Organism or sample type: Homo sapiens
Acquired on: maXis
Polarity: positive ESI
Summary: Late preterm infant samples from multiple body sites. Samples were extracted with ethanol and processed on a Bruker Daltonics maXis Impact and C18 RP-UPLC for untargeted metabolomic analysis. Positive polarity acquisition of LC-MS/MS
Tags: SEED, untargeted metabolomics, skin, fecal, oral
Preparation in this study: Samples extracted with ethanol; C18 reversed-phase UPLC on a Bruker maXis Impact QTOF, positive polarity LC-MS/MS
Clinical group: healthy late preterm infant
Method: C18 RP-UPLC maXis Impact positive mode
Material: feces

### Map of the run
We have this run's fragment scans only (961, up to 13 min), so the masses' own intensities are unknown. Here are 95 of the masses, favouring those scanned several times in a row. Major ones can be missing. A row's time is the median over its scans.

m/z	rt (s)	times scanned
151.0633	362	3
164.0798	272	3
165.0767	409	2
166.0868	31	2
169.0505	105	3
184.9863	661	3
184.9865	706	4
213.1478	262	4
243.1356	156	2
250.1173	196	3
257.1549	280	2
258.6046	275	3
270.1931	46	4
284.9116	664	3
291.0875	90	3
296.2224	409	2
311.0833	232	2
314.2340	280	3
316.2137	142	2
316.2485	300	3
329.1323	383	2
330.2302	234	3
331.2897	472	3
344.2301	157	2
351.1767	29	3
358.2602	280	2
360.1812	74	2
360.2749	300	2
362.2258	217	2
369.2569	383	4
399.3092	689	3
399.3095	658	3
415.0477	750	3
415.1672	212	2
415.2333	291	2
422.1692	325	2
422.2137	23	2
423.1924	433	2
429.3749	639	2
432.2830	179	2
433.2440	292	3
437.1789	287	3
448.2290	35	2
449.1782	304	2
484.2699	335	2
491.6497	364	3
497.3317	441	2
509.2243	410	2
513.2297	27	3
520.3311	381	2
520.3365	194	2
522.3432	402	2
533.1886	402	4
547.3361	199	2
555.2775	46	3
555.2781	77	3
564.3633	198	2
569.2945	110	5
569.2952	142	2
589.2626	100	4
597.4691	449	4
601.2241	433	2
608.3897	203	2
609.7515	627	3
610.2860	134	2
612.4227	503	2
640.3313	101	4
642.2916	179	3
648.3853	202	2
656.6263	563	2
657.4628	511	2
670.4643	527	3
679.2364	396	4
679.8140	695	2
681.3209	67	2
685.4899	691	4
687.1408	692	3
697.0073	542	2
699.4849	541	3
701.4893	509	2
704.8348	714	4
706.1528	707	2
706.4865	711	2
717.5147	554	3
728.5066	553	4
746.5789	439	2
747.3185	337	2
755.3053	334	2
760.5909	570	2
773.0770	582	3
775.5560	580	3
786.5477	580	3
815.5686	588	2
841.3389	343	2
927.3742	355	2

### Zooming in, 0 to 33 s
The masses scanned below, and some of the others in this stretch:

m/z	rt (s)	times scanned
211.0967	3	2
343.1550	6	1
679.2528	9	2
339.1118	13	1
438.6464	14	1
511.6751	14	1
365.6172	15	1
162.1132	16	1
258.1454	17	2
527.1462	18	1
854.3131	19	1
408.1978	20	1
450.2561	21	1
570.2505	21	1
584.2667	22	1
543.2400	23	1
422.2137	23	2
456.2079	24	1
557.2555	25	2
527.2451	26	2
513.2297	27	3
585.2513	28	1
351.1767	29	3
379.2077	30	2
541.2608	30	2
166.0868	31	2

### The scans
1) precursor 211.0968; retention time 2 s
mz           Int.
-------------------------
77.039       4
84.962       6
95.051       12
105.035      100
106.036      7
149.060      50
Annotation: [M+H]+ of C11H14O4, probably 2-(2-Hydroxyethoxy)ethyl benzoate, O=C(OCCOCCO)c1ccccc1.
Candidates for C11H14O4 [M+H]+, with the chance of each: 0.75 2-(2-Hydroxyethoxy)ethyl benzoate, O=C(OCCOCCO)c1ccccc1; 0.25 not listed
Peak assignments: 95.051: C6H7O+; 105.035: C7H5O+ benzoyl; 149.060: C9H9O2+ (piece *CCOC(=O)c1ccccc1)

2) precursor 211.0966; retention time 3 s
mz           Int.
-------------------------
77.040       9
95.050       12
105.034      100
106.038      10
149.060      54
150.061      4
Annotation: [M+H]+ of C11H14O4, probably 2-(2-Hydroxyethoxy)ethyl benzoate, O=C(OCCOCCO)c1ccccc1.
Candidates for C11H14O4 [M+H]+, with the chance of each: 0.75 2-(2-Hydroxyethoxy)ethyl benzoate, O=C(OCCOCCO)c1ccccc1; 0.25 not listed
Peak assignments: 77.040: C6H5+ phenyl; 95.050: C6H7O+; 105.034: C7H5O+ benzoyl; 149.060: C9H9O2+ (piece *CCOC(=O)c1ccccc1)

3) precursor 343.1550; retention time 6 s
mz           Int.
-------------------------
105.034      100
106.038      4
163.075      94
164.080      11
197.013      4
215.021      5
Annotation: [M+H]+ of C20H22O5; best candidate, uncertain: Di(propylene glycol) dibenzoate, CC(COCC(C)OC(=O)c1ccccc1)OC(=O)c1ccccc1.
Candidates for C20H22O5 [M+H]+, with the chance of each: 0.61 Di(propylene glycol) dibenzoate, CC(COCC(C)OC(=O)c1ccccc1)OC(=O)c1ccccc1; 0.11 2-(2-benzoyloxypropoxy)propyl benzoate, CC(COC(=O)c1ccccc1)OCC(C)OC(=O)c1ccccc1; 0.10 3-(3-benzoyloxypropoxy)propyl benzoate, O=C(OCCCOCCCOC(=O)c1ccccc1)c1ccccc1; 0.09 2-(1-benzoyloxypropan-2-yloxy)propyl benzoate, CC(COC(=O)c1ccccc1)OC(C)COC(=O)c1ccccc1; 0.09 not listed
Peak assignments: 105.034: C7H5O+; 163.075: C10H11O2+

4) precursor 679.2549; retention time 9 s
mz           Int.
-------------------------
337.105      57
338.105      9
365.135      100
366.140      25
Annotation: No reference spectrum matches. Ranked ion formulas (unconfirmed): C33H43O15+, score 0.15.

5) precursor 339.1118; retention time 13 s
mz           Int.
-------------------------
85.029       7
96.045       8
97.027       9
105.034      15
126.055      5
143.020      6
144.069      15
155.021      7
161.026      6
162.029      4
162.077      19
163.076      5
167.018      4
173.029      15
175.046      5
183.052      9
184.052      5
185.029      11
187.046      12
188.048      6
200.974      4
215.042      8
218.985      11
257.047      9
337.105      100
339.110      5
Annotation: [M+Na]+ of C18H18O5; best candidate, uncertain: Diethylene glycol dibenzoate, O=C(OCCOCCOC(=O)c1ccccc1)c1ccccc1. What was isolated is the M+2 isotope of that ion.

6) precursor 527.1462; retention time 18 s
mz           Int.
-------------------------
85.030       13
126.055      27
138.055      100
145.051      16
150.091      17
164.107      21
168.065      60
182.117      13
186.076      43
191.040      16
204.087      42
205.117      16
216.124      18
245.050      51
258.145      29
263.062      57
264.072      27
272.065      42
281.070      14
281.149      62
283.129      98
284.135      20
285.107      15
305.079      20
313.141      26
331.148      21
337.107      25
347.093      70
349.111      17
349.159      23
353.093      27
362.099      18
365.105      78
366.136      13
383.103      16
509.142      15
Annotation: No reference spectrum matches. No formula scored well. Mass differences fit H2O to 509.142. Low-mass fragments fit 85.030 C4H5O2+.

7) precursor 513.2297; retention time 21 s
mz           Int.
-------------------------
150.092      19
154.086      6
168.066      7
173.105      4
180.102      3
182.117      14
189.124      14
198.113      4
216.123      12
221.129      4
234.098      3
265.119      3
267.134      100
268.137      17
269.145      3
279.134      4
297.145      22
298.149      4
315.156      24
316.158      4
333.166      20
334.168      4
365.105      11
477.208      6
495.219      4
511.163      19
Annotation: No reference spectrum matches. Ranked ion formulas (unconfirmed): C20H37N2O13+, score 0.25. Mass differences fit C6H12O6 to 333.166, C12H20O10 to 189.124.

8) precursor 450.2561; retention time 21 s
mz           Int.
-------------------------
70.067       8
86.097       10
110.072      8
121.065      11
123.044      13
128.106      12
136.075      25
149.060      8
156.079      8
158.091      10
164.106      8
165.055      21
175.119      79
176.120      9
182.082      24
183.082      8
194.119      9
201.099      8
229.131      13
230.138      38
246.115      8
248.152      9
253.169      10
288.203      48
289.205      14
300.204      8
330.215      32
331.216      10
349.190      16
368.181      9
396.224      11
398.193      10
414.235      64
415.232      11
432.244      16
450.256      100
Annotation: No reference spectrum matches. No formula scored well. Mass differences fit 2 H2O to 414.235, 3 H2O to 396.224, C6H10O5 to 288.203. Low-mass fragments fit 86.097 C5H12N+, 70.067 C4H8N+.

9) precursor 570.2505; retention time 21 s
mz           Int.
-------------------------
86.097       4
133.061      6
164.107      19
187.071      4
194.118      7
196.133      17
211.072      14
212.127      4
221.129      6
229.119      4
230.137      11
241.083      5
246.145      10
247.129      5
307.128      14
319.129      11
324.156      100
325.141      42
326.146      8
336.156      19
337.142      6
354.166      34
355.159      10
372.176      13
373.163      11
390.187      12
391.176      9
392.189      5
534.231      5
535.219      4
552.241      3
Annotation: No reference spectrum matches. Ranked ion formulas (unconfirmed): C26H40N3O9S+, score 0.31. Mass differences fit C6H12O6 to 390.187.

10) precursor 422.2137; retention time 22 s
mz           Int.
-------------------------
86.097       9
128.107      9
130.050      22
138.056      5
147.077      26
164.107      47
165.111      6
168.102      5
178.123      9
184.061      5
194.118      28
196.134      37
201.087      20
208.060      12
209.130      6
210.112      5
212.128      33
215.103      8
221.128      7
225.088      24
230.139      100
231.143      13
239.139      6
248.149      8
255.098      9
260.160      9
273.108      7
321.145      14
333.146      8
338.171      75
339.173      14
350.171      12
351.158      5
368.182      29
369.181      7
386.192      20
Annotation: Ion C17H32N3O9+, likely [M+H]+ of C17H31N3O9; structure open.
Peak assignments: 86.097: C5H12N+; 128.107: C7H14NO+; 130.050: C5H8NO3+; 138.056: C7H8NO2+; 147.077: C5H11N2O3+; 164.107: C10H14NO+; 168.102: C9H14NO2+; 178.123: C11H16NO+; 184.061: C8H10NO4+; 194.118: C11H16NO2+; 196.134: C11H18NO2+; 201.087: C8H13N2O4+; 209.130: C11H17N2O2+; 210.112: C11H16NO3+; 212.128: C11H18NO3+; 215.103: C9H15N2O4+; 221.128: C12H17N2O2+; 225.088: C10H13N2O4+; 230.139: C11H20NO4+; 239.139: C12H19N2O3+; 248.149: C11H22NO5+; 260.160: C11H22N3O4+; 321.145: C16H21N2O5+; 333.146: C17H21N2O5+; 338.171: C16H24N3O5+; 350.171: C17H24N3O5+; 351.158: C17H23N2O6+; 368.182: C17H26N3O6+ loss of 3 H2O; 386.192: C17H28N3O7+ loss of 2 H2O

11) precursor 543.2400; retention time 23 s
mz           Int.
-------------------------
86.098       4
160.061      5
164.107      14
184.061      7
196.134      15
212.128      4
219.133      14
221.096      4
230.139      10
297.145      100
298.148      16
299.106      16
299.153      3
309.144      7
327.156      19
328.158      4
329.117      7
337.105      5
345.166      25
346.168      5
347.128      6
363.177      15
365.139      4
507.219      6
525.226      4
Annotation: Best ion formula, uncertain: C21H39N2O14+.
Peak assignments: 86.098: C5H12N+; 160.061: C6H10NO4+; 164.107: C10H14NO+; 184.061: C8H10NO4+; 196.134: C11H18NO2+; 212.128: C11H18NO3+; 219.133: C9H19N2O4+; 230.139: C11H20NO4+; 297.145: C14H21N2O5+; 345.166: C15H25N2O7+; 363.177: C15H27N2O8+; 507.219: C21H35N2O12+ loss of 2 H2O

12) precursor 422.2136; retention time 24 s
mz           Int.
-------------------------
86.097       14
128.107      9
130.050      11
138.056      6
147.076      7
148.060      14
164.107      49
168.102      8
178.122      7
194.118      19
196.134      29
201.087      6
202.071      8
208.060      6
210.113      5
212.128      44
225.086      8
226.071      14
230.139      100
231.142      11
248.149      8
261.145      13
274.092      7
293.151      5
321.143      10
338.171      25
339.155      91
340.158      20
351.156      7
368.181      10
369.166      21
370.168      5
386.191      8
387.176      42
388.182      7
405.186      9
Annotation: Ion C17H32N3O9+, likely [M+H]+ of C17H31N3O9; structure open.
Peak assignments: 86.097: C5H12N+; 128.107: C7H14NO+; 130.050: C5H8NO3+; 138.056: C7H8NO2+; 147.076: C5H11N2O3+; 148.060: C5H10NO4+; 164.107: C10H14NO+; 168.102: C9H14NO2+; 194.118: C11H16NO2+; 196.134: C11H18NO2+; 201.087: C8H13N2O4+; 202.071: C8H12NO5+; 210.113: C11H16NO3+; 230.139: C11H20NO4+; 248.149: C11H22NO5+; 261.145: C11H21N2O5+; 293.151: C15H21N2O4+; 351.156: C17H23N2O6+; 369.166: C17H25N2O7+ loss of 2 H2O + NH3; 386.191: C17H28N3O7+ loss of 2 H2O; 387.176: C17H27N2O8+ loss of H2O + NH3; 405.186: C17H29N2O9+ loss of NH3

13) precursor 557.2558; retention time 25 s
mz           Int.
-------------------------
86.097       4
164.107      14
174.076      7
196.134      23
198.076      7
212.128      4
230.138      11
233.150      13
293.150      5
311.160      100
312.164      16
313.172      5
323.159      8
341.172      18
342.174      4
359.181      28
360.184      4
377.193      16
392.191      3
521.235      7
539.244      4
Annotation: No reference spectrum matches. No formula scored well. Mass differences fit C6H12O6 to 377.193, C12H20O10 to 233.150.

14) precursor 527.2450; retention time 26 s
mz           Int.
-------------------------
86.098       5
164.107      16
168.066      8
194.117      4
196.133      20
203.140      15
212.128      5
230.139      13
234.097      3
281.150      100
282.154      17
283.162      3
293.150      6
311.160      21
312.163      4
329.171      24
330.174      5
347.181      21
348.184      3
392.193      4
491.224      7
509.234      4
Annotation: Ion C21H39N2O13+, likely [M+H]+ of C21H38N2O13; structure open. This scan alone may not settle the call.
Peak assignments: 86.098: C5H12N+; 164.107: C10H14NO+; 168.066: C8H10NO3+; 196.133: C11H18NO2+; 203.140: C9H19N2O3+; 212.128: C11H18NO3+; 230.139: C11H20NO4+; 281.150: C14H21N2O4+; 329.171: C15H25N2O6+; 347.181: C15H27N2O7+; 491.224: C21H35N2O11+ loss of 2 H2O

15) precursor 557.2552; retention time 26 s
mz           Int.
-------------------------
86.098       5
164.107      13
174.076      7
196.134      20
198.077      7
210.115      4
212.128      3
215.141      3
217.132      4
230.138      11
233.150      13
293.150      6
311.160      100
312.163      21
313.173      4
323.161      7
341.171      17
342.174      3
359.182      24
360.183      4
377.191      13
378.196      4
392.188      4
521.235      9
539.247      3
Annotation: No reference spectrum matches. No formula scored well. Mass differences fit C6H12O6 to 377.191, C12H20O10 to 233.150.

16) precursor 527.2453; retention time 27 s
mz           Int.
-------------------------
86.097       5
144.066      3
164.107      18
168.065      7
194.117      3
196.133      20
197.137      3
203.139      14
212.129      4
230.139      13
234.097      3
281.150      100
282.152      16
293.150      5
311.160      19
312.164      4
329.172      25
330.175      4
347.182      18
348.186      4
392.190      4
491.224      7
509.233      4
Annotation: Ion C21H39N2O13+, likely [M+H]+ of C21H38N2O13; structure open. This scan alone may not settle the call.
Peak assignments: 86.097: C5H12N+; 164.107: C10H14NO+; 168.065: C8H10NO3+; 196.133: C11H18NO2+; 203.139: C9H19N2O3+; 212.129: C11H18NO3+; 230.139: C11H20NO4+; 281.150: C14H21N2O4+; 329.172: C15H25N2O6+; 347.182: C15H27N2O7+; 491.224: C21H35N2O11+ loss of 2 H2O

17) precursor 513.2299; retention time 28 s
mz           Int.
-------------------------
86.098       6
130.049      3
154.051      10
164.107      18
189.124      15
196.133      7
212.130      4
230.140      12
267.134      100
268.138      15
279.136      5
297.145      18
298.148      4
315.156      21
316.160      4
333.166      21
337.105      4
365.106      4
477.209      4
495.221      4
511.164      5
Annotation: Best ion formula, uncertain: C20H37N2O13+.
Peak assignments: 86.098: C5H12N+; 154.051: C7H8NO3+; 164.107: C10H14NO+; 189.124: C8H17N2O3+; 196.133: C11H18NO2+; 212.130: C11H18NO3+; 230.140: C11H20NO4+; 267.134: C13H19N2O4+; 279.136: C14H19N2O4+; 315.156: C14H23N2O6+; 333.166: C14H25N2O7+; 477.209: C20H33N2O11+ loss of 2 H2O

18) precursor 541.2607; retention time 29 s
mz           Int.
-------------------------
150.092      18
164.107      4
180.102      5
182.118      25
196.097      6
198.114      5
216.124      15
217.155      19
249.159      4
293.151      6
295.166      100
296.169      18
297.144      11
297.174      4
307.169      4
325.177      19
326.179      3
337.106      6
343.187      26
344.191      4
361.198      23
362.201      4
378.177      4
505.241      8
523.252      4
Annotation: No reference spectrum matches. No formula scored well. Mass differences fit C6H12O6 to 361.198, C12H20O10 to 217.155.

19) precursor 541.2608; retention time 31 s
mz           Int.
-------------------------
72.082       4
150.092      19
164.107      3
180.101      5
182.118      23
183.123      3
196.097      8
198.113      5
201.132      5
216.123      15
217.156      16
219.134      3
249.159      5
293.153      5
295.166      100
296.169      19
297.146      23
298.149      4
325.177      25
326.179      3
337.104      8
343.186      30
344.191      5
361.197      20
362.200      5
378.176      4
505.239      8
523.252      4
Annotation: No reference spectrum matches. Ranked ion formulas (unconfirmed): C22H41N2O13+, score 0.20. Mass differences fit C6H12O6 to 361.197, C12H20O10 to 217.156.

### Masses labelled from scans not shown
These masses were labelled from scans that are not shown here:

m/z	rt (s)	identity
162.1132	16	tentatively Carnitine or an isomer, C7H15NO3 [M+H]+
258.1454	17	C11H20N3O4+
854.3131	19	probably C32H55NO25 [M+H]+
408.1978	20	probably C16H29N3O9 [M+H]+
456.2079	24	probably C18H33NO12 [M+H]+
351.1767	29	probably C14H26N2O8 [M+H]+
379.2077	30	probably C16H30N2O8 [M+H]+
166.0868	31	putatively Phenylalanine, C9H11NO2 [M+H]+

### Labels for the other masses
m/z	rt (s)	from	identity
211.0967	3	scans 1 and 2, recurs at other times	likely 2-(2-Hydroxyethoxy)ethyl benzoate, C11H14O4 [M+H]+, usually a lab contaminant (perhaps background, or a peak's tail)
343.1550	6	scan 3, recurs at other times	tentatively Di(propylene glycol) dibenzoate, C20H22O5 [M+H]+, usually a lab contaminant (perhaps background, or a peak's tail)
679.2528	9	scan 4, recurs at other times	unassigned (perhaps background, or a peak's tail)
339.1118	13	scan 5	perhaps an isotope peak of C18H18NaO5+
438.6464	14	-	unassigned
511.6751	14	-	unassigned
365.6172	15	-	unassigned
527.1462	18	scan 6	unassigned
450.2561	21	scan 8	unassigned
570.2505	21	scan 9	unassigned
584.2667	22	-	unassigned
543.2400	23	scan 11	tentatively C21H39N2O14+
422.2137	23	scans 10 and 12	probably C17H31N3O9 [M+H]+
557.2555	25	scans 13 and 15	unassigned
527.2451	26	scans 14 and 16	probably C21H38N2O13 [M+H]+
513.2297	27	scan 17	tentatively C20H37N2O13+
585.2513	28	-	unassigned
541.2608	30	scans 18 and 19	unassigned